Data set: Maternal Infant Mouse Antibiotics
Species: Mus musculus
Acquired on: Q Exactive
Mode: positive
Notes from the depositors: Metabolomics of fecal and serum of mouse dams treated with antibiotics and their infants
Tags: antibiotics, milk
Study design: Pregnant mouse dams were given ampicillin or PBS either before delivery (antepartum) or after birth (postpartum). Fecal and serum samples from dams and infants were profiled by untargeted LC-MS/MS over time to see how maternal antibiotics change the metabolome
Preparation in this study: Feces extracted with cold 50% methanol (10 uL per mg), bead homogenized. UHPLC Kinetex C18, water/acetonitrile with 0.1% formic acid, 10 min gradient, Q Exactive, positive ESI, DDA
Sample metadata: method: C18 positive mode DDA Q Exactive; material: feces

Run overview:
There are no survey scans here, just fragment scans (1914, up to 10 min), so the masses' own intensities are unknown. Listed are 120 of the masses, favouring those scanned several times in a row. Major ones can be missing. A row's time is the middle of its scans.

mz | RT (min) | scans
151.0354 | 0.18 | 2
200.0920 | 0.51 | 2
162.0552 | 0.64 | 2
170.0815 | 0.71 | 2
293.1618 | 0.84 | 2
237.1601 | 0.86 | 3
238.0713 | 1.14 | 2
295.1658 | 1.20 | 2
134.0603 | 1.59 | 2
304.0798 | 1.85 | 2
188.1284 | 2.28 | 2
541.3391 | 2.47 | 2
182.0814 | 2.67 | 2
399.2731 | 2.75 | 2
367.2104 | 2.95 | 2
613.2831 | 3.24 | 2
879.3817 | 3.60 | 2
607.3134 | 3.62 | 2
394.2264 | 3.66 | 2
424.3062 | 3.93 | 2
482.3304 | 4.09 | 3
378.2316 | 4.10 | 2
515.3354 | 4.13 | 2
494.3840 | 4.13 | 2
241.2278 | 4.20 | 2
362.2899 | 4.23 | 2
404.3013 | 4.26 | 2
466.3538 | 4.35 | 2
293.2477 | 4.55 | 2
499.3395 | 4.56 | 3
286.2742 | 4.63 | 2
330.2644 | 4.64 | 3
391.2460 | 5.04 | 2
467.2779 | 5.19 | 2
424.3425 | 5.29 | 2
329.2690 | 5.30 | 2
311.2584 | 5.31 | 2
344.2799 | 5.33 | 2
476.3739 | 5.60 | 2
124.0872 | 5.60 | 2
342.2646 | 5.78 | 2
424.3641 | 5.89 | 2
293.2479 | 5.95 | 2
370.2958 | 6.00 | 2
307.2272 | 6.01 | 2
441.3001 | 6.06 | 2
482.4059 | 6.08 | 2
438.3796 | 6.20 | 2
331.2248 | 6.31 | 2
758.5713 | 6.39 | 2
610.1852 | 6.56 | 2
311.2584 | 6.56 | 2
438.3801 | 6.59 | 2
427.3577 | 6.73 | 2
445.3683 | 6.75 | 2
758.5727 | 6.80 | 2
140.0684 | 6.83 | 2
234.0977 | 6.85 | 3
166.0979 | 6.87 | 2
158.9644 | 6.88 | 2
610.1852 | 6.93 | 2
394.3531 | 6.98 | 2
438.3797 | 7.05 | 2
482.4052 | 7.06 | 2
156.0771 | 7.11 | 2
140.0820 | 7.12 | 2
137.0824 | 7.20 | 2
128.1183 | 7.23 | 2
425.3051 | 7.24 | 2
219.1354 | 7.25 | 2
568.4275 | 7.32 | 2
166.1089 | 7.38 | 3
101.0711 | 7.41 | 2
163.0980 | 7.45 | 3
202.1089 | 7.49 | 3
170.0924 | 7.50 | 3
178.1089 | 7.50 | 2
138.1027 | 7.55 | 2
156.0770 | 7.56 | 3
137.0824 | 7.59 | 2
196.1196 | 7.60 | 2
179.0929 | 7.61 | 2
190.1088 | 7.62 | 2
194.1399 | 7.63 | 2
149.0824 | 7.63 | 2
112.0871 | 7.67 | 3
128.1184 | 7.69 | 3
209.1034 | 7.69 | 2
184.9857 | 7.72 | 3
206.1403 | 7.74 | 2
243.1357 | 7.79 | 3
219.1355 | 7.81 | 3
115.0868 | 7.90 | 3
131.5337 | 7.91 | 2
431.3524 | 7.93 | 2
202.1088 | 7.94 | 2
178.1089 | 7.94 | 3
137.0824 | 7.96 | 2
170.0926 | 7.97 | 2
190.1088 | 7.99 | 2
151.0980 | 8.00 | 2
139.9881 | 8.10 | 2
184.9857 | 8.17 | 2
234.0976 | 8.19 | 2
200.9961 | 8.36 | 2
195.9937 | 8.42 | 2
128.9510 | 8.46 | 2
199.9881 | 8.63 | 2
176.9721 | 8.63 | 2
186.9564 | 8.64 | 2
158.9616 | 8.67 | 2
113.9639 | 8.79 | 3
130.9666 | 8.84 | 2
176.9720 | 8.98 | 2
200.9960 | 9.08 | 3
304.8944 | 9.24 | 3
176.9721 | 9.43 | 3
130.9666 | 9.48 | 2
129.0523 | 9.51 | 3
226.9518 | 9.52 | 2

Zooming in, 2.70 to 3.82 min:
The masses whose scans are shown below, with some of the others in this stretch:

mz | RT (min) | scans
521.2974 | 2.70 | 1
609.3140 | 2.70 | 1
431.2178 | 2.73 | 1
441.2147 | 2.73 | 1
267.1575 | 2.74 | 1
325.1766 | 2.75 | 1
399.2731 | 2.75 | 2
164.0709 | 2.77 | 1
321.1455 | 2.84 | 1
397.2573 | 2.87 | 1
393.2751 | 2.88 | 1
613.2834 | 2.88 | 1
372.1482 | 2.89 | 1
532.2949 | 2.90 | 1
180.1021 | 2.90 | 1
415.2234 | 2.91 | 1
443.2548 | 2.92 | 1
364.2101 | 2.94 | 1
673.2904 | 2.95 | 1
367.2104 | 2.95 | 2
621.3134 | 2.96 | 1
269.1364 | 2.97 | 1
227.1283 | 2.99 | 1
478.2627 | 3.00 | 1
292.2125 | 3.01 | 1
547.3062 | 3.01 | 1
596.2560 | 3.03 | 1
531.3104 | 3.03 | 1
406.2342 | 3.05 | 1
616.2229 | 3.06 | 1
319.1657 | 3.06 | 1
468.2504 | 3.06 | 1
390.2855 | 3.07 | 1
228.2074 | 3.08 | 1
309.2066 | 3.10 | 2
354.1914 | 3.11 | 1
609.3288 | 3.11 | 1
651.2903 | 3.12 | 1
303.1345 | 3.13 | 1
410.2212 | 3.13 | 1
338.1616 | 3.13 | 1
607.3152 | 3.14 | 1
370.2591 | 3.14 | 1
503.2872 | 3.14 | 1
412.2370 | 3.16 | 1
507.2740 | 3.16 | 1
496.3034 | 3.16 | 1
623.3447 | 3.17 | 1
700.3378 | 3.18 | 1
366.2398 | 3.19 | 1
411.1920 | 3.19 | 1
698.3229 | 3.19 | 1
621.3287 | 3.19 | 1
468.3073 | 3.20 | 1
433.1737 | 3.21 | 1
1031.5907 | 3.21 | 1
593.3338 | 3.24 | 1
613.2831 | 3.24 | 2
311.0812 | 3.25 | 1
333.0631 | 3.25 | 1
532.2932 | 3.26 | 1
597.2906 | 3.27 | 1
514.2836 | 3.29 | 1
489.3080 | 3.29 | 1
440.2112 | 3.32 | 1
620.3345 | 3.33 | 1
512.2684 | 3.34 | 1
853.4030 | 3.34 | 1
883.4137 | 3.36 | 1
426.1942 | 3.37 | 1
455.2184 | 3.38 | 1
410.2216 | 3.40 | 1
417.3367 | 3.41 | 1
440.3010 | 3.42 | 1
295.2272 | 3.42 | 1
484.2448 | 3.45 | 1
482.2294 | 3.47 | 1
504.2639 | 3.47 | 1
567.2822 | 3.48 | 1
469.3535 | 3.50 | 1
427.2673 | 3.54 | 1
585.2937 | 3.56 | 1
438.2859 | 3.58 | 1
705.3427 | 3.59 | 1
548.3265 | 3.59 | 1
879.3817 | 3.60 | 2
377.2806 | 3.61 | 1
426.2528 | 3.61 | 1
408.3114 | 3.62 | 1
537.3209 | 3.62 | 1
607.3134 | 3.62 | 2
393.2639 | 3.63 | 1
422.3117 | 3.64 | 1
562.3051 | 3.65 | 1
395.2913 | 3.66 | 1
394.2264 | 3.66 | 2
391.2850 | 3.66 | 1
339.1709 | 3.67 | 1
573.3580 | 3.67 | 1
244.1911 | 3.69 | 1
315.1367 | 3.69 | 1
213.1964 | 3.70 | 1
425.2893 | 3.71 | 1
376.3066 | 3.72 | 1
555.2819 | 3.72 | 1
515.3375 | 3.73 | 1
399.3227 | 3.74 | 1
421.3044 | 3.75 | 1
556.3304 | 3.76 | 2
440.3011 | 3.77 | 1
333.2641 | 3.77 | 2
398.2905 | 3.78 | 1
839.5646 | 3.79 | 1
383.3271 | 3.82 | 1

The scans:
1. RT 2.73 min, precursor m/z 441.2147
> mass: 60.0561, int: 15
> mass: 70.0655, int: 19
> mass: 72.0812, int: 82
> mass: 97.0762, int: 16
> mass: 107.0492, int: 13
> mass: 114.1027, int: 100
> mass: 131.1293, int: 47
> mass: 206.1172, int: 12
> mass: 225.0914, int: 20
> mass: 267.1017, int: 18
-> Tentative composition C23H29N4O5+.
Peak assignments:
  70.0655 = C4H8N+
  72.0812 = C4H10N+
  97.0762 = C5H9N2+
  107.0492 = C7H7O+
  114.1027 = C5H12N3+
  131.1293 = C5H15N4+
  206.1172 = C12H16NO2+
  225.0914 = C15H13O2+
  267.1017 = C17H15O3+ (C6H14N4O2 lost)

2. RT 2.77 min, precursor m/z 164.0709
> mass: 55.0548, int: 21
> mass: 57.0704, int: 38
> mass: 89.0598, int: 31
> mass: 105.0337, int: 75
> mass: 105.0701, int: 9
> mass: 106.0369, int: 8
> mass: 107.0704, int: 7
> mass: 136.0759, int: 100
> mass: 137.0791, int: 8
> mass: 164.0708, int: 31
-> The ion is C9H10NO2+.
Peak assignments:
  55.0548 = C4H7+ (C5H3NO2 lost)
  105.0337 = C7H5O+ (C2H5NO lost)
  105.0701 = C8H9+ (CHNO2 lost)
  136.0759 = C8H10NO+ (CO lost)
  164.0708 = C9H10NO2+ precursor

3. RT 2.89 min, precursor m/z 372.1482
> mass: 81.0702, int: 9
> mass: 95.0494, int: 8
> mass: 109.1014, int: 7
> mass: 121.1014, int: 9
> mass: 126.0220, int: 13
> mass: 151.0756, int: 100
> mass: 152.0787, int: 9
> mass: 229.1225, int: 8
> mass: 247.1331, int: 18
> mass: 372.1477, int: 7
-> C17H26NO6S+; most likely C17H25NO6S as [M+H]+. No structure assigned.
Chance of each structure for C17H25NO6S [M+H]+:
  Cc1c(O)cc2c(c1C)OC(C)(CCC(=O)NCCS(=O)(=O)O)CC2 (in silico): 0.18
  not listed: 0.82
Peak assignments:
  81.0702 = C6H9+
  95.0494 = C6H7O+
  109.1014 = C8H13+
  121.1014 = C9H13+
  126.0220 = C2H8NO3S+
  151.0756 = C9H11O2+
  229.1225 = C15H17O2+
  247.1331 = C15H19O3+ (C2H7NO3S lost)
  372.1477 = C17H26NO6S+ precursor

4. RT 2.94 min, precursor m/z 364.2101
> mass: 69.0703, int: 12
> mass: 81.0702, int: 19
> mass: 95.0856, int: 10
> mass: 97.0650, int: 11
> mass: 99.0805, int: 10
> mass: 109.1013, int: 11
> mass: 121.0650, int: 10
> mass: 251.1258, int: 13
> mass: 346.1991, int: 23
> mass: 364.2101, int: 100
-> C18H31NNaO5+; most likely C18H31NO5 as [M+Na]+. No structure assigned.
Peak assignments:
  69.0703 = C5H9+
  81.0702 = C6H9+
  95.0856 = C7H11+
  97.0650 = C6H9O+
  99.0805 = C6H11O+
  109.1013 = C8H13+
  121.0650 = C8H9O+
  251.1258 = C12H20NaO4+ (C6H11NO lost)
  346.1991 = C18H29NNaO4+ (H2O lost)
  364.2101 = C18H31NNaO5+ precursor

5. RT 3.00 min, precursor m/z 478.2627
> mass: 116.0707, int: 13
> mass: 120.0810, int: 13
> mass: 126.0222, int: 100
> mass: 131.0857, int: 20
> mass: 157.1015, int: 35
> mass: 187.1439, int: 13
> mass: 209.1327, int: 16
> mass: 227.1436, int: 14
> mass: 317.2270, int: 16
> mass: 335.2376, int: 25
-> The ion is C26H40NO5S+. Likely class: Steroids and steroid derivatives.
Peak assignments:
  116.0707 = C5H10NO2+
  120.0810 = C8H10N+
  126.0222 = C2H8NO3S+
  131.0857 = C10H11+
  157.1015 = C12H13+
  209.1327 = C16H17+
  227.1436 = C16H19O+
  317.2270 = C24H29+
  335.2376 = C24H31O+

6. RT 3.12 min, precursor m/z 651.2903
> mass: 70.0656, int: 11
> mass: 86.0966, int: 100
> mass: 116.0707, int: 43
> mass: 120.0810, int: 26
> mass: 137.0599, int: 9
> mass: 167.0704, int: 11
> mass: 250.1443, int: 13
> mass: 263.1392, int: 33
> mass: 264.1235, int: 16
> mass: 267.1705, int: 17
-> Tentative composition C35H43N2O10+. Another ion of the same compound would help confirm this.
Peak assignments:
  70.0656 = C4H8N+
  86.0966 = C5H12N+
  116.0707 = C5H10NO2+
  120.0810 = C8H10N+
  137.0599 = C8H9O2+
  167.0704 = C9H11O3+
  250.1443 = C14H20NO3+
  263.1392 = C14H19N2O3+
  264.1235 = C14H18NO4+
  267.1705 = C14H23N2O3+

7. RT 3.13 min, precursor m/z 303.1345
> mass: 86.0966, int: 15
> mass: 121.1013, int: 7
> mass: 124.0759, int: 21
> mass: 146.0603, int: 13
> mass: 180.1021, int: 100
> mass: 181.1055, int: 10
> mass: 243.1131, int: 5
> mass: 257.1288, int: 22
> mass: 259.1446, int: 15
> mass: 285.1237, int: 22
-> C16H19N2O4+; most likely C16H18N2O4 as [M+H]+. No structure assigned.
Peak assignments:
  86.0966 = C5H12N+
  121.1013 = C9H13+ (C7H6N2O4 lost)
  124.0759 = C7H10NO+ (C9H9NO3 lost)
  146.0603 = C9H8NO+ (C7H11NO3 lost)
  180.1021 = C10H14NO2+ (C6H5NO2 lost)
  243.1131 = C14H15N2O2+ (C2H4O2 lost)
  257.1288 = C15H17N2O2+ (CH2O2 lost)
  259.1446 = C15H19N2O2+ (CO2 lost)
  285.1237 = C16H17N2O3+ (H2O lost)

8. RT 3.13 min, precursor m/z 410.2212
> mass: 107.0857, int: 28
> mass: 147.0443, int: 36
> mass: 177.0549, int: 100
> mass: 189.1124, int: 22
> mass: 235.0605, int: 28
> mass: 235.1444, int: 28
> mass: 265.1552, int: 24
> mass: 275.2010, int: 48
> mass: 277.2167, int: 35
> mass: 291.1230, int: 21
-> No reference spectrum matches. No formula scored well. By mass alone: 107.0857 C8H11+.

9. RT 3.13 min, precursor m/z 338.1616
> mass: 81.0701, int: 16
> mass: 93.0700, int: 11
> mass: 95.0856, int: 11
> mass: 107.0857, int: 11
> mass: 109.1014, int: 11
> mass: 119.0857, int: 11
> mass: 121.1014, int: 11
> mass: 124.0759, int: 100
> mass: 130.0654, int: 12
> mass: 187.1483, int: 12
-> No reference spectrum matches. No formula scored well. By mass alone: 130.0654 C9H8N+, 124.0759 C7H10NO+, 121.1014 C9H13+, 119.0857 C9H11+, 109.1014 C8H13+, 107.0857 C8H11+, 95.0856 C7H11+, 93.0700 C7H9+, 81.0701 C6H9+.

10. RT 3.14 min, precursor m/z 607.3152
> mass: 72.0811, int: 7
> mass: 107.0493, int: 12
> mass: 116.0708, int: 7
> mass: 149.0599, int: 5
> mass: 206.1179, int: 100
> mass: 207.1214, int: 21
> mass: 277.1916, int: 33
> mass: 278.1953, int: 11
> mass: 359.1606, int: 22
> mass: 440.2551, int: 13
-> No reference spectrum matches. No formula scored well. By mass alone: 116.0708 C5H10NO2+, 107.0493 C7H7O+, 72.0811 C4H10N+.

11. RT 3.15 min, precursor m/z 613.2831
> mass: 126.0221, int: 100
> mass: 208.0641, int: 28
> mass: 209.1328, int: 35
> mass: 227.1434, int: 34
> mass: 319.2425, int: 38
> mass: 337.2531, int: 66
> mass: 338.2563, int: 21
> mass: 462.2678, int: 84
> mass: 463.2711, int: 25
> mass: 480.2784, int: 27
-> [M+NH4]+ of C26H45NO10S2; a weak lead is 3-Sulfocholyltaurine, CC(CCC(=O)NCCS(=O)(=O)O)C1CCC2C3C(O)CC4CC(OS(=O)(=O)O)CCC4(C)C3CC(O)C12C or something close to it. Likely class: Steroids and steroid derivatives.
Chance of each structure for C26H45NO10S2 [M+NH4]+:
  3-Sulfocholyltaurine, CC(CCC(=O)NCCS(=O)(=O)O)C1CCC2C3C(O)CC4CC(OS(=O)(=O)O)CCC4(C)C3CC(O)C12C: 0.36
  CC(CCC(=O)NCCS(=O)(=O)O)C1CCC2C3C(OS(=O)(=O)O)CC4CC(O)CCC4(C)C3CC(O)C12C: 0.10
  not listed: 0.54
Peak assignments:
  126.0221 = C2H8NO3S+
  208.0641 = C7H14NO4S+
  227.1434 = C16H19O+

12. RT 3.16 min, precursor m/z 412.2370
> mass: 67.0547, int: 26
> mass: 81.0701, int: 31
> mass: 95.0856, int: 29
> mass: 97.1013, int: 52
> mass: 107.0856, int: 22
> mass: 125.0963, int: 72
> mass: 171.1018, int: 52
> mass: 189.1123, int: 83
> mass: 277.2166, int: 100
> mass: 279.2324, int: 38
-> Tentative composition C18H38NO7S+.
Peak assignments:
  67.0547 = C5H7+
  81.0701 = C6H9+
  95.0856 = C7H11+
  97.1013 = C7H13+
  107.0856 = C8H11+
  125.0963 = C8H13O+
  171.1018 = C9H15O3+
  189.1123 = C9H17O4+

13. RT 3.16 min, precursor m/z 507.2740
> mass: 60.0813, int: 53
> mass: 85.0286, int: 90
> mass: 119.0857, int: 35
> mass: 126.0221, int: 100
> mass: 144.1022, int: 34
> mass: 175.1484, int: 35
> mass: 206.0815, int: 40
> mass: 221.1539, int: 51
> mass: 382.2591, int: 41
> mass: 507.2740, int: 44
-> C23H43N2O8S+; most likely C23H42N2O8S as [M+H]+. No structure assigned.
Chance of each structure for C23H42N2O8S [M+H]+:
  C[N+](C)(C)CC(CC(=O)[O-])OC(=O)CCCCCCCC=CCCCC(=O)NCCS(=O)(=O)O (in silico): 0.11
  not listed: 0.89
Peak assignments:
  60.0813 = C3H10N+
  85.0286 = C4H5O2+
  119.0857 = C9H11+
  126.0221 = C2H8NO3S+
  144.1022 = C7H14NO2+
  175.1484 = C13H19+
  206.0815 = C11H12NO3+
  221.1539 = C14H21O2+
  382.2591 = C21H36NO5+ (C2H7NO3S lost)
  507.2740 = C23H43N2O8S+ precursor

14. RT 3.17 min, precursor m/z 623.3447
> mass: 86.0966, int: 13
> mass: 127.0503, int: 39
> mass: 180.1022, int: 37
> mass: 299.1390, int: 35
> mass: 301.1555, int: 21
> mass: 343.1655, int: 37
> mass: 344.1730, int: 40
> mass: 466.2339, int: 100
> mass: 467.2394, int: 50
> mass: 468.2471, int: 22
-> Tentative composition C34H47N4O7+.
Peak assignments:
  86.0966 = C5H12N+
  127.0503 = C5H7N2O2+
  180.1022 = C10H14NO2+
  299.1390 = C17H19N2O3+
  301.1555 = C17H21N2O3+
  343.1655 = C19H23N2O4+
  344.1730 = C19H24N2O4+•
  466.2339 = C26H32N3O5+ (C8H15NO2 lost)

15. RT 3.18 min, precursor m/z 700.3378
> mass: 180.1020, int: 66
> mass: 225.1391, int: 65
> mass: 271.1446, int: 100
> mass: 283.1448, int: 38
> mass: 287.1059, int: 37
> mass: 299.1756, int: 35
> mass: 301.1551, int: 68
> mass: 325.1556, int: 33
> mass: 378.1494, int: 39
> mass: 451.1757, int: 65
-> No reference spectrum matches. No formula scored well.

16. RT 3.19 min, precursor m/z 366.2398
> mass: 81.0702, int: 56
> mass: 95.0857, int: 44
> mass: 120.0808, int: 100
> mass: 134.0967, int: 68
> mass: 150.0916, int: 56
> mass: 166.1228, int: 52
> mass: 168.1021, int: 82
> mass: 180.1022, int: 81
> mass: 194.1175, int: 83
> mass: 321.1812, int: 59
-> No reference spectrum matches. Formula candidates: C19H32N3O4+ 0.11. Losses from the precursor: C2H7N to 321.1812. By mass alone: 168.1021 C9H14NO2+, 166.1228 C10H16NO+, 150.0916 C9H12NO+, 134.0967 C9H12N+, 120.0808 C8H10N+, 95.0857 C7H11+, 81.0702 C6H9+.

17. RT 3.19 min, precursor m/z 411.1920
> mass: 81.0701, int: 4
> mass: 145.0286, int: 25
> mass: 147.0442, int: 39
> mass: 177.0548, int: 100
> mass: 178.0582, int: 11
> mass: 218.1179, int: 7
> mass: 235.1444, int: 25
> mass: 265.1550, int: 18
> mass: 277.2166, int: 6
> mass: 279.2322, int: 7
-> [M+H]+ of C23H26N2O5, probably COc1cc(C=CC(=O)NCCCCNC(=O)C=Cc2ccc(O)cc2)ccc1O. Likely class: Cinnamic acids and derivatives.
Chance of each structure for C23H26N2O5 [M+H]+:
  COc1cc(C=CC(=O)NCCCCNC(=O)C=Cc2ccc(O)cc2)ccc1O: 0.71
  Coumaroyl feruloylputrescine, COc1cc(C=CC(=O)N(CCCCN)C(=O)C=Cc2ccc(O)cc2)ccc1O: 0.04
  not listed: 0.25
Peak assignments:
  81.0701 = C6H9+
  145.0286 = C9H5O2+
  147.0442 = C9H7O2+ coumaroyl acylium
  177.0548 = C10H9O3+ feruloyl acylium
  218.1179 = C13H16NO2+ from *CCCCNC(=O)C=Cc1ccc(O)cc1
  235.1444 = C13H19N2O2+ from *NCCCCNC(=O)C=Cc1ccc(O)cc1
  265.1550 = C14H21N2O3+ (C9H6O2 lost)

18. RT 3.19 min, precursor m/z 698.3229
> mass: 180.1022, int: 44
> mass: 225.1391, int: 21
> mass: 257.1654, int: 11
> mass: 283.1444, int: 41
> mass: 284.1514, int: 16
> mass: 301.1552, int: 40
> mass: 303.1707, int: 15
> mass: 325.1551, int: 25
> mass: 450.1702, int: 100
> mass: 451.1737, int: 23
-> C35H48N5O8S+; most likely C35H47N5O8S as [M+H]+. No structure assigned. Likely class: Tetrapyrroles and derivatives.
Peak assignments:
  180.1022 = C10H14NO2+
  257.1654 = C16H21N2O+
  284.1514 = C15H18N5O+
  303.1707 = C17H23N2O3+
  450.1702 = C21H28N3O6S+

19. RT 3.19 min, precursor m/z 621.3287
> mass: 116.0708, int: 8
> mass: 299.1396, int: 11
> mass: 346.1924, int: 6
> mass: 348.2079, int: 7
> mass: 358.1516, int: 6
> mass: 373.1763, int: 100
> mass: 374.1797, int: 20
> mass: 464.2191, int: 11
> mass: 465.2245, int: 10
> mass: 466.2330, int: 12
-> Tentative composition C34H45N4O7+.
Peak assignments:
  116.0708 = C5H10NO2+
  299.1396 = C17H19N2O3+
  346.1924 = C22H24N3O+
  348.2079 = C22H26N3O+
  373.1763 = C20H25N2O5+
  464.2191 = C26H30N3O5+ (C8H15NO2 lost)
  466.2330 = C26H32N3O5+ (C8H13NO2 lost)

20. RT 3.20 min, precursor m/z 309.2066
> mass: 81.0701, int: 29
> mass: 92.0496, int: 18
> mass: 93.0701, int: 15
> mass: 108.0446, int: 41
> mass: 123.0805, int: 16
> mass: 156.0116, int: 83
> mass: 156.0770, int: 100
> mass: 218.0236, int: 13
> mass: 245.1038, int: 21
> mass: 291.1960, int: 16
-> The ion is C18H29O4+.

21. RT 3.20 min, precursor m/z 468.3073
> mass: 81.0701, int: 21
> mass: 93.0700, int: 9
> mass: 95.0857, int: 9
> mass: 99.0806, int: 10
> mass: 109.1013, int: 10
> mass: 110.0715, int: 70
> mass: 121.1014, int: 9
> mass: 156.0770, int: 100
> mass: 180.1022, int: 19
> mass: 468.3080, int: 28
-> C24H42N3O6+; most likely C24H41N3O6 as [M+H]+. No structure assigned. Likely class: Carboxylic acids and derivatives. A better scan would help confirm this.
Peak assignments:
  81.0701 = C6H9+
  93.0700 = C7H9+
  95.0857 = C7H11+
  99.0806 = C6H11O+
  109.1013 = C8H13+
  110.0715 = C5H8N3+
  121.1014 = C9H13+
  156.0770 = C6H10N3O2+
  180.1022 = C10H14NO2+
  468.3080 = C24H42N3O6+ precursor

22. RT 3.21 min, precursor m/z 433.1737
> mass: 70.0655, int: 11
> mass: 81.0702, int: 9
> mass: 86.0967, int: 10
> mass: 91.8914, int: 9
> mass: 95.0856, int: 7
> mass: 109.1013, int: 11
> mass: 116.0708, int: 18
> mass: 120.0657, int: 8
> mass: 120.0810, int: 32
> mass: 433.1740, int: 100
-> Appears at about the same time as scan 17, and the two masses fit one molecule, C23H26N2O5, as [M+H]+ there and [M+Na]+ here. That would make the ion C23H26N2NaO5+.
Peak assignments:
  70.0655 = C4H8N+
  81.0702 = C6H9+
  86.0967 = C5H12N+
  95.0856 = C7H11+
  109.1013 = C8H13+
  116.0708 = C5H10NO2+
  120.0657 = C4H10NO3+
  120.0810 = C8H10N+
  433.1740 = C23H26N2NaO5+ precursor

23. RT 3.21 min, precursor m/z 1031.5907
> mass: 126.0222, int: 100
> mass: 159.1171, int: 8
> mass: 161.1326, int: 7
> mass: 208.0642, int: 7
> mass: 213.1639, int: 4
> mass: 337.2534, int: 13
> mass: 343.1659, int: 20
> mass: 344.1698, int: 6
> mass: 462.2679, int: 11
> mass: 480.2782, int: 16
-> The ion is C52H91N2O14S2+.
Peak assignments:
  126.0222 = C2H8NO3S+
  159.1171 = C12H15+
  161.1326 = C12H17+
  208.0642 = C7H14NO4S+
  213.1639 = C16H21+
  343.1659 = C19H23N2O4+
  462.2679 = C26H40NO4S+
  480.2782 = C26H42NO5S+

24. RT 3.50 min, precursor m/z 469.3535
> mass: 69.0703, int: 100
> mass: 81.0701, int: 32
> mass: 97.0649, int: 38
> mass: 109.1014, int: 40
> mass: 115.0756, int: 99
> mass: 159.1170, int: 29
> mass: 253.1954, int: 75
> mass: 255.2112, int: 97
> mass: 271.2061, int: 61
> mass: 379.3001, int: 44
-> C27H49O6+; most likely C27H48O6 as [M+H]+. No structure assigned. Likely class: Steroids and steroid derivatives.
Peak assignments:
  69.0703 = C5H9+
  81.0701 = C6H9+
  97.0649 = C6H9O+
  109.1014 = C8H13+
  115.0756 = C6H11O2+
  159.1170 = C12H15+
  253.1954 = C19H25+
  255.2112 = C19H27+
  379.3001 = C27H39O+

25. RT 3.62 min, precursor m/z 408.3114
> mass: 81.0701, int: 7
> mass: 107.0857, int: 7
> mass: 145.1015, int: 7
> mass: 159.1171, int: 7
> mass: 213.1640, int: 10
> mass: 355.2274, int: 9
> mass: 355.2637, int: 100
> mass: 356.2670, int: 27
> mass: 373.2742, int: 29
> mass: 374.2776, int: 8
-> [M+NH4]+ of C24H38O4; a weak lead is 7alpha-hydroxy-3-oxo-5beta-cholan-24-oate, CC(CCC(=O)O)C1CCC2C3C(O)CC4CC(=O)CCC4(C)C3CCC12C or something close to it. Likely class: Steroids and steroid derivatives.
Peak assignments:
  81.0701 = C6H9+
  107.0857 = C8H11+
  145.1015 = C11H13+
  159.1171 = C12H15+
  213.1640 = C16H21+
  355.2637 = C24H35O2+ (2 H2O + NH3 lost)
  373.2742 = C24H37O3+ (H2O + NH3 lost)

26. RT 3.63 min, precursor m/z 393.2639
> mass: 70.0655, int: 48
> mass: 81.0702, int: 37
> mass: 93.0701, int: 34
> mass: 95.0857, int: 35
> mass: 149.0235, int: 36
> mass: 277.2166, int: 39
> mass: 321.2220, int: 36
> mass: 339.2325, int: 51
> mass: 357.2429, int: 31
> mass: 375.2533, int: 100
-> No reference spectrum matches. No formula scored well. Losses from the precursor: H2O to 375.2533, 2 H2O to 357.2429, 3 H2O to 339.2325. By mass alone: 95.0857 C7H11+, 93.0701 C7H9+, 81.0702 C6H9+, 70.0655 C4H8N+.

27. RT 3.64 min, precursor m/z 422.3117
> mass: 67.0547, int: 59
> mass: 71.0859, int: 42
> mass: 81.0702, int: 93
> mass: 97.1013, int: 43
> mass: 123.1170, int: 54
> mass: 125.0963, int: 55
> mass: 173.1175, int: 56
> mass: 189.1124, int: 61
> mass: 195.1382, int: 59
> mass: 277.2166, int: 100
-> Likely the lipid MG 18:1;O3 (C21H40O7, [M+NH4]+).
Peak assignments:
  67.0547 = C5H7+
  71.0859 = C5H11+
  81.0702 = C6H9+
  97.1013 = C7H13+
  123.1170 = C9H15+
  125.0963 = C8H13O+
  173.1175 = C9H17O3+
  189.1124 = C9H17O4+
  195.1382 = C12H19O2+
  277.2166 = C18H29O2+

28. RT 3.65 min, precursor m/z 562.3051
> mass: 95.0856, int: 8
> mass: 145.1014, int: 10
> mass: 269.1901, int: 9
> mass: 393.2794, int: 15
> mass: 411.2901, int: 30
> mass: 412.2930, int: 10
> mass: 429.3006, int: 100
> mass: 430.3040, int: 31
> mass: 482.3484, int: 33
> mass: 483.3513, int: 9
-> Tentative composition C27H48NO9S+.

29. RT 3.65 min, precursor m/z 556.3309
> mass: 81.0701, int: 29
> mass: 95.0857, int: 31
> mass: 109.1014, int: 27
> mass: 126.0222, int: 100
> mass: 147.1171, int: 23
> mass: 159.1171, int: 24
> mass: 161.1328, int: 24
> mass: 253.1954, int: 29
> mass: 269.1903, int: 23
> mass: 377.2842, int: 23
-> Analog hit: (((3a,4b,7a)-3,4,7-trihydroxy-24-oxocholan-24-yl)amino)ethanesulfonic acid | CC(CCC(=O)NCCS(=O)(=O)O)C1CCC2C3C(O)CC4C(O)C(O)CCC4(C)C3CCC12C | [M+H-H2O]+ | delta +58.0419 | +C3H6O. Ion formula C29H50NO7S+. Treat the relationship as a lead only.
Peak assignments:
  81.0701 = C6H9+
  95.0857 = C7H11+
  109.1014 = C8H13+
  126.0222 = C2H8NO3S+
  147.1171 = C11H15+
  159.1171 = C12H15+
  161.1328 = C12H17+
  269.1903 = C19H25O+
  377.2842 = C27H37O+

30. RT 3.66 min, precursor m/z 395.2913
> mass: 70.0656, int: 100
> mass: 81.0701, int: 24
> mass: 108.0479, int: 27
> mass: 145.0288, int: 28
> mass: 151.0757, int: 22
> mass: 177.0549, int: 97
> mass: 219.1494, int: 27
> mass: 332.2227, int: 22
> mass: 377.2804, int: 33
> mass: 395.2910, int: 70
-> Tentative composition C22H39N2O4+.
Peak assignments:
  70.0656 = C4H8N+
  81.0701 = C6H9+
  145.0288 = C9H5O2+
  151.0757 = C9H11O2+
  177.0549 = C10H9O3+
  219.1494 = C13H19N2O+ (C9H20O3 lost)
  332.2227 = C20H30NO3+
  377.2804 = C22H37N2O3+ (H2O lost)
  395.2910 = C22H39N2O4+ precursor

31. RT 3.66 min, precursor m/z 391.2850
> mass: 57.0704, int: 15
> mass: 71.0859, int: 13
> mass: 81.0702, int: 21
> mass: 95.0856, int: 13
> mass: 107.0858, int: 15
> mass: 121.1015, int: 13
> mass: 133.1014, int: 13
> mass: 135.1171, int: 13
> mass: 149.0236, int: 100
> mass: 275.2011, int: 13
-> C24H39O4+; most likely C24H38O4 as [M+H]+. No structure assigned.
Peak assignments:
  57.0704 = C4H9+
  71.0859 = C5H11+
  81.0702 = C6H9+
  95.0856 = C7H11+
  107.0858 = C8H11+
  121.1015 = C9H13+
  133.1014 = C10H13+
  135.1171 = C10H15+
  149.0236 = C8H5O3+
  275.2011 = C18H27O2+ (C6H12O2 lost)

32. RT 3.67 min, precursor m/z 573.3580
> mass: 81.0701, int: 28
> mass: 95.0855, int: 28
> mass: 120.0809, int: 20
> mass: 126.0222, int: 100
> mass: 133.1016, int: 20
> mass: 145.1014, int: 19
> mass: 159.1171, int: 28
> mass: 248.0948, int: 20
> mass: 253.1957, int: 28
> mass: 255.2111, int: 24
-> Tentative composition C29H53N2O7S+.
Peak assignments:
  81.0701 = C6H9+
  95.0855 = C7H11+
  120.0809 = C8H10N+
  126.0222 = C2H8NO3S+
  133.1016 = C10H13+
  145.1014 = C11H13+
  159.1171 = C12H15+
  253.1957 = C19H25+
  255.2111 = C19H27+

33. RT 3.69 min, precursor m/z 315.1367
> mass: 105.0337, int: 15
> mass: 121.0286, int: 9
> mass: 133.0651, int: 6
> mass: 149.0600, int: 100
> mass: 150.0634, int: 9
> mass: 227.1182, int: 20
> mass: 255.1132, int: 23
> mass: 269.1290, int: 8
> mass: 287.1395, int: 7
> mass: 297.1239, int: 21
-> C17H19N2O4+; most likely C17H18N2O4 as [M+H]+. No structure assigned.
Peak assignments:
  105.0337 = C7H5O+
  121.0286 = C7H5O2+ (C10H14N2O2 lost)
  133.0651 = C9H9O+ (C8H10N2O3 lost)
  149.0600 = C9H9O2+ (C8H10N2O2 lost)
  227.1182 = C14H15N2O+ (C3H4O3 lost)
  255.1132 = C15H15N2O2+ (C2H4O2 lost)
  269.1290 = C16H17N2O2+ (CH2O2 lost)
  287.1395 = C16H19N2O3+ (CO lost)
  297.1239 = C17H17N2O3+ (H2O lost)

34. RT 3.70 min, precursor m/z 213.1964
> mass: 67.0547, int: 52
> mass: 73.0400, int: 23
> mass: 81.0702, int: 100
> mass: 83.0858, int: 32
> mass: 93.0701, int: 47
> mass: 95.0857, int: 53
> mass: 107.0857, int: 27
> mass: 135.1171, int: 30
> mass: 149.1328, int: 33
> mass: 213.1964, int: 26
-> C12H25N2O+; most likely C12H24N2O as [M+H]+. No structure assigned.
Chance of each structure for C12H24N2O [M+H]+:
  C=CCCCCCCCCCNC(N)=O (in silico): 0.20
  not listed: 0.80
Peak assignments:
  67.0547 = C5H7+ (C7H18N2O lost)
  73.0400 = C2H5N2O+ (C10H20 lost)
  81.0702 = C6H9+ (C6H16N2O lost)
  83.0858 = C6H11+ (C6H14N2O lost)
  93.0701 = C7H9+
  95.0857 = C7H11+ (C5H14N2O lost)
  107.0857 = C8H11+
  135.1171 = C10H15+
  149.1328 = C11H17+
  213.1964 = C12H25N2O+ precursor

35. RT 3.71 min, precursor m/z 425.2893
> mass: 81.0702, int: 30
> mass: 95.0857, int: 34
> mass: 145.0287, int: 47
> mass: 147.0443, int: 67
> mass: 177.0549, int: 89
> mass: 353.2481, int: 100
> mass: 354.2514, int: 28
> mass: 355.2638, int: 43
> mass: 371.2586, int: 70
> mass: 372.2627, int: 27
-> C24H41O6+; most likely C24H40O6 as [M+H]+. No structure assigned. Likely class: Steroids and steroid derivatives. A better scan would help confirm this.
Chance of each structure for C24H40O6 [M+H]+:
  CC(CCC(=O)O)C1CCC2C3C(O)C(O)C4CC(O)CCC4(C)C3CC(O)C12C: 0.15
  CC(CCC(=O)O)C1(O)CCC2C3C(O)CC4CC(O)CCC4(C)C3CC(O)C21C: 0.11
  CC(CCC(=O)O)C1C(O)CC2C3C(O)CC4CC(O)CCC4(C)C3CC(O)C21C: 0.07
  1beta-Hydroxycholic acid, CC(CCC(=O)O)C1CCC2C3C(O)CC4CC(O)CC(O)C4(C)C3CC(O)C12C: 0.07
  not listed: 0.60
Peak assignments:
  81.0702 = C6H9+
  95.0857 = C7H11+
  145.0287 = C9H5O2+
  147.0443 = C9H7O2+
  177.0549 = C10H9O3+
  353.2481 = C24H33O2+
  371.2586 = C24H35O3+ (3 H2O lost)

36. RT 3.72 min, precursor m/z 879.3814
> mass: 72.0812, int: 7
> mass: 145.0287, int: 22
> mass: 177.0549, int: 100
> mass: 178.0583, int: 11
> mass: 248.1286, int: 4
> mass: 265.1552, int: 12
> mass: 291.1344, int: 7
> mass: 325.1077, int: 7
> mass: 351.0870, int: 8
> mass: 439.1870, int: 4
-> Tentative composition C48H55N4O12+.
Peak assignments:
  72.0812 = C4H10N+
  145.0287 = C9H5O2+
  177.0549 = C10H9O3+
  248.1286 = C14H18NO3+
  265.1552 = C14H21N2O3+
  291.1344 = C15H19N2O4+
  325.1077 = C19H17O5+
  351.0870 = C20H15O6+
  439.1870 = C24H27N2O6+

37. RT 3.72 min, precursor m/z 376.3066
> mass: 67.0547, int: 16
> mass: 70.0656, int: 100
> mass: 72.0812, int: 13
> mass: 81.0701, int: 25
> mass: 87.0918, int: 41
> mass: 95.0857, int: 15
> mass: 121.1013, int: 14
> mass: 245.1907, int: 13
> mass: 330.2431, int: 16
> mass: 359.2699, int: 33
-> Tentative composition C20H42NO5+.
Peak assignments:
  67.0547 = C5H7+
  81.0701 = C6H9+
  95.0857 = C7H11+
  121.1013 = C9H13+
  245.1907 = C17H25O+

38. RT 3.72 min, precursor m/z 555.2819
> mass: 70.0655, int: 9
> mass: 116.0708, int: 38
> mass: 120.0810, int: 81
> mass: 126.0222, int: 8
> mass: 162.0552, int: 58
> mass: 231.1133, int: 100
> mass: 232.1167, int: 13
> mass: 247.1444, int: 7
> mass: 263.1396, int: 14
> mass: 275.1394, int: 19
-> C29H39N4O7+; most likely C29H38N4O7 as [M+H]+. No structure assigned.
Chance of each structure for C29H38N4O7 [M+H]+:
  CC(C)CC(N)C(=O)NC(C(=O)NC(Cc1ccccc1)C(=O)N1CCCC1C(=O)O)C(O)c1ccc(O)cc1 (in silico): 0.14
  CC(C)CC(NC(=O)C(N)C(O)c1ccc(O)cc1)C(=O)NC(Cc1ccccc1)C(=O)N1CCCC1C(=O)O (in silico): 0.03
  not listed: 0.83
Peak assignments:
  70.0655 = C4H8N+
  116.0708 = C5H10NO2+
  120.0810 = C8H10N+
  162.0552 = C9H8NO2+
  231.1133 = C13H15N2O2+
  247.1444 = C14H19N2O2+
  263.1396 = C14H19N2O3+
  275.1394 = C15H19N2O3+

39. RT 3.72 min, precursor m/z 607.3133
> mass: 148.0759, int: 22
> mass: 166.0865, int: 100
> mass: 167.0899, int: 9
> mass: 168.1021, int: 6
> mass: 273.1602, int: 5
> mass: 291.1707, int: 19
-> Tentative composition C33H43N4O7+. Likely class: Tetrapyrroles and derivatives.
Peak assignments:
  148.0759 = C9H10NO+
  166.0865 = C9H12NO2+
  168.1021 = C9H14NO2+
  273.1602 = C16H21N2O2+
  291.1707 = C16H23N2O3+

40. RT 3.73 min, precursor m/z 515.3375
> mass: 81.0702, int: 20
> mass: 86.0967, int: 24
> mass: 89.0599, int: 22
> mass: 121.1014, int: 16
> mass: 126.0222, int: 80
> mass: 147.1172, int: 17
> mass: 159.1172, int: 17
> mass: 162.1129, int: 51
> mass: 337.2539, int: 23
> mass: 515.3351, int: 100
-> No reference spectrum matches. No formula scored well. By mass alone: 162.1129 C7H16NO3+, 159.1172 C12H15+, 147.1172 C11H15+, 121.1014 C9H13+, 89.0599 C4H9O2+, 86.0967 C5H12N+, 81.0702 C6H9+.

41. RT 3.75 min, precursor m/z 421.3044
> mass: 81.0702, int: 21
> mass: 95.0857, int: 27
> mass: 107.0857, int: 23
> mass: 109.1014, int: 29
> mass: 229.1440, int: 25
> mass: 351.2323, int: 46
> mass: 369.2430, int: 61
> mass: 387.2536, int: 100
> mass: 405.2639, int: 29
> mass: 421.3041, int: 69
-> C22H42N2NaO4+; most likely C22H42N2O4 as [M+Na]+. No structure assigned. Another ion of the same compound would help confirm this.
Peak assignments:
  81.0702 = C6H9+
  95.0857 = C7H11+
  107.0857 = C8H11+
  109.1014 = C8H13+
  229.1440 = C12H21O4+ (C10H21N2Na lost)
  421.3041 = C22H42N2NaO4+ precursor

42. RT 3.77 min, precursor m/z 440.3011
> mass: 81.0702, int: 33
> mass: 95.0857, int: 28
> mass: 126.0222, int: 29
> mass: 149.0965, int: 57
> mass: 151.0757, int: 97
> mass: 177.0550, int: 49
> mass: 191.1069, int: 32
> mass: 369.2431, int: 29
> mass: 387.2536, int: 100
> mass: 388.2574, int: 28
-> Tentative composition C24H42NO6+.
Peak assignments:
  81.0702 = C6H9+
  95.0857 = C7H11+
  149.0965 = C10H13O+
  151.0757 = C9H11O2+
  177.0550 = C10H9O3+
  191.1069 = C12H15O2+
  369.2431 = C24H33O3+
  387.2536 = C24H35O4+ (2 H2O + NH3 lost)

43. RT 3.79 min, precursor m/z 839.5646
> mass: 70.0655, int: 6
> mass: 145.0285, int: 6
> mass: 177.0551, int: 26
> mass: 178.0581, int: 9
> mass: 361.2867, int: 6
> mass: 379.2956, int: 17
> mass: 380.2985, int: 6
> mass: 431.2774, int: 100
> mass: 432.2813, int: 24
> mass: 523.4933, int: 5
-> C48H80NaO10+; most likely C24H40O5 as [2M+Na]+. No structure assigned. Another ion of the same compound would help confirm this.
Peak assignments:
  145.0285 = C9H5O2+
  177.0551 = C10H9O3+
  431.2774 = C24H40NaO5+

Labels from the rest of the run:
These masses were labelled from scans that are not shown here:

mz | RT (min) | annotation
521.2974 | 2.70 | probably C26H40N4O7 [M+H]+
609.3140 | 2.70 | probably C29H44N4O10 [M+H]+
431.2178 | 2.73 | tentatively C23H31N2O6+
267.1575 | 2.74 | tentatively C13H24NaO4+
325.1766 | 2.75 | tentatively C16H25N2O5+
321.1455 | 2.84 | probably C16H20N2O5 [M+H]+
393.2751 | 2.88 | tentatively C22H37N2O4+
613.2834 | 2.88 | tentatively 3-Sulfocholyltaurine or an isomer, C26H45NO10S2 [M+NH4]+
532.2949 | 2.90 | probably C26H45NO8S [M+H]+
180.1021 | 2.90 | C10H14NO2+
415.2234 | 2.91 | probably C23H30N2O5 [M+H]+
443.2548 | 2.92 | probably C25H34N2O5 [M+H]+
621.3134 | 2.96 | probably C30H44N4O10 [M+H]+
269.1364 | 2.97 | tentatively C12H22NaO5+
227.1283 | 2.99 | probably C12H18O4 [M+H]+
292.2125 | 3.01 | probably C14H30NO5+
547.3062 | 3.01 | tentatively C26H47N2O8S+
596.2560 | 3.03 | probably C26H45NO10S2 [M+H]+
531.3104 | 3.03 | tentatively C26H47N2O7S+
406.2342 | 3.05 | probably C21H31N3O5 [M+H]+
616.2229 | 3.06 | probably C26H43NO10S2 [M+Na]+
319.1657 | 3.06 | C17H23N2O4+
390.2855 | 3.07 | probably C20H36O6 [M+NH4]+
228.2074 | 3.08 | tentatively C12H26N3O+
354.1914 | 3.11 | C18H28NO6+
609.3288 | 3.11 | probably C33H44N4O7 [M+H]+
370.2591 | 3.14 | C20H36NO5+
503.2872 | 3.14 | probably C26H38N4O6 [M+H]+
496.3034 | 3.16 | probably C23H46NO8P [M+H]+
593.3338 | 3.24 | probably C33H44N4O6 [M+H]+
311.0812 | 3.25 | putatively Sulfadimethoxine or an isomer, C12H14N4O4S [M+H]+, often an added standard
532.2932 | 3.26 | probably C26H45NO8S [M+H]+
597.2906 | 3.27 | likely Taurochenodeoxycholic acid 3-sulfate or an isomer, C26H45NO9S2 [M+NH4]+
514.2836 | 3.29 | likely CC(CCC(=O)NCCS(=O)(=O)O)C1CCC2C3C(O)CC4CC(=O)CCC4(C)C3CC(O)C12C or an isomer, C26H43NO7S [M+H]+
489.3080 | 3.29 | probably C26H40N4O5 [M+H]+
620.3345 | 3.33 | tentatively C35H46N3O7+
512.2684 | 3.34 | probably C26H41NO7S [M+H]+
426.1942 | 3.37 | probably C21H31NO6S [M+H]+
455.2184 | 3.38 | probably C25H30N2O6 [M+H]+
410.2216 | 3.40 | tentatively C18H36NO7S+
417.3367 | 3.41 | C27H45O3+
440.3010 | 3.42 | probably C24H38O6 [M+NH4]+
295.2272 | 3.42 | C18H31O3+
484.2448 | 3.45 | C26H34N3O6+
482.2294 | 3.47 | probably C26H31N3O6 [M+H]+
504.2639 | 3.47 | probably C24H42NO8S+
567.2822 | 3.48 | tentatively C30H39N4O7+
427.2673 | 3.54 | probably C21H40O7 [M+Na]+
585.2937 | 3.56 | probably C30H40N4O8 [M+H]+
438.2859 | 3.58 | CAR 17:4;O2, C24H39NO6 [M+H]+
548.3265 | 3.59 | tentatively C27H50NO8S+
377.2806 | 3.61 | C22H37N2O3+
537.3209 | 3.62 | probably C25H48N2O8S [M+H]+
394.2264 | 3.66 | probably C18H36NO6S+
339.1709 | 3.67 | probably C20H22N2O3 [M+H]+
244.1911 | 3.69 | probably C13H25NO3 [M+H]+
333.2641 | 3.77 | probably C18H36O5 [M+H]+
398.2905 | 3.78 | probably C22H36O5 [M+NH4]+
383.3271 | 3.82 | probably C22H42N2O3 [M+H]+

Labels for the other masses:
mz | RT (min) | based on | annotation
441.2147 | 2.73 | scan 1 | tentatively C23H29N4O5+
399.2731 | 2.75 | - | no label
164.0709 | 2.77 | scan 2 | C9H10NO2+
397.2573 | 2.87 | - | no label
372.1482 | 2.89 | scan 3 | probably C17H25NO6S [M+H]+
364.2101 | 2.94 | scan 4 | probably C18H31NO5 [M+Na]+
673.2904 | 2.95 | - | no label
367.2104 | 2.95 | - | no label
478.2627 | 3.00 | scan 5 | C26H40NO5S+
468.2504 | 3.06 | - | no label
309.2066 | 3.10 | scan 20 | probably C18H29O4+
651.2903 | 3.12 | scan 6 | tentatively C35H43N2O10+
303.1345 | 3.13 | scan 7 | probably C16H18N2O4 [M+H]+
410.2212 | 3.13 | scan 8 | no label
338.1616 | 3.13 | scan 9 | no label
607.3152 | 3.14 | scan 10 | no label
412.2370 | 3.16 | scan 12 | tentatively C18H38NO7S+
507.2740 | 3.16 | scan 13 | probably C23H42N2O8S [M+H]+
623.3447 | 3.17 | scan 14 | tentatively C34H47N4O7+
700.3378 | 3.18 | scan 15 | no label
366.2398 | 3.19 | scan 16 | no label
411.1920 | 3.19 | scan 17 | likely COc1cc(C=CC(=O)NCCCCNC(=O)C=Cc2ccc(O)cc2)ccc1O, C23H26N2O5 [M+H]+
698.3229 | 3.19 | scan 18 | probably C35H47N5O8S [M+H]+
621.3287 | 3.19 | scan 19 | tentatively C34H45N4O7+
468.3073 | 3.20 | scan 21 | probably C24H41N3O6 [M+H]+
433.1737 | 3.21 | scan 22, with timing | probably [M+Na]+ of the molecule that gives 411.1920 (C23H26N2O5)
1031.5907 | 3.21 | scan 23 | C52H91N2O14S2+
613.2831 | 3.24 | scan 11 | tentatively 3-Sulfocholyltaurine or an isomer, C26H45NO10S2 [M+NH4]+
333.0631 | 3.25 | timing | probably [M+Na]+ of the molecule that gives 311.0812 (putatively Sulfadimethoxine or an isomer), often an added standard
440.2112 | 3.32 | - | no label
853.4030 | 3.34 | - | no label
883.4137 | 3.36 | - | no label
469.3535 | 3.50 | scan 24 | probably C27H48O6 [M+H]+
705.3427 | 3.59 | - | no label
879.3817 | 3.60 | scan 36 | tentatively C48H55N4O12+
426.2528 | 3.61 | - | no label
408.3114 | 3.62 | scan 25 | tentatively 7alpha-hydroxy-3-oxo-5beta-cholan-24-oate or an isomer, C24H38O4 [M+NH4]+
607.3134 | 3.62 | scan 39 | tentatively C33H43N4O7+
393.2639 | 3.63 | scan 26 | no label
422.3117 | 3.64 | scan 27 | likely MG 18:1;O3, C21H40O7 [M+NH4]+
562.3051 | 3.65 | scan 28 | tentatively C27H48NO9S+
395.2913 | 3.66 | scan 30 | tentatively C22H39N2O4+
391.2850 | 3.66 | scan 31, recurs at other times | probably C24H38O4 [M+H]+ (perhaps background, or a peak's tail)
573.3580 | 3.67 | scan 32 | tentatively C29H53N2O7S+
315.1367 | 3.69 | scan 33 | probably C17H18N2O4 [M+H]+
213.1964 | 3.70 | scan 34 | probably C12H24N2O [M+H]+
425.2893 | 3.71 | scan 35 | probably C24H40O6 [M+H]+
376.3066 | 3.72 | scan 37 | tentatively C20H42NO5+
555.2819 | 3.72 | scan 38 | probably C29H38N4O7 [M+H]+
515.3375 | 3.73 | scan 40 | no label
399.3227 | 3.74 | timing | probably [M+H]+ of the molecule that gives 421.3044 (C22H42N2O4)
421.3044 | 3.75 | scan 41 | probably C22H42N2O4 [M+Na]+
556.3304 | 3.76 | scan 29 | C29H50NO7S+
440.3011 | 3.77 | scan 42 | tentatively C24H42NO6+
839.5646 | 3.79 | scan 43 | probably C24H40O5 [2M+Na]+

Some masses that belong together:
- At 3.19 min, 2 masses probably come from one molecule, likely COc1cc(C=CC(=O)NCCCCNC(=O)C=Cc2ccc(O)cc2)ccc1O (C23H26N2O5): 411.1920 [M+H]+ and 433.1737 [M+Na]+.
- At 3.25 min, 2 masses probably come from one molecule, putatively Sulfadimethoxine or an isomer (C12H14N4O4S), often an added standard: 311.0812 [M+H]+ and 333.0631 [M+Na]+.
- At 3.75 min, 2 masses probably come from one molecule, C22H42N2O4: 421.3044 [M+Na]+ and 399.3227 [M+H]+.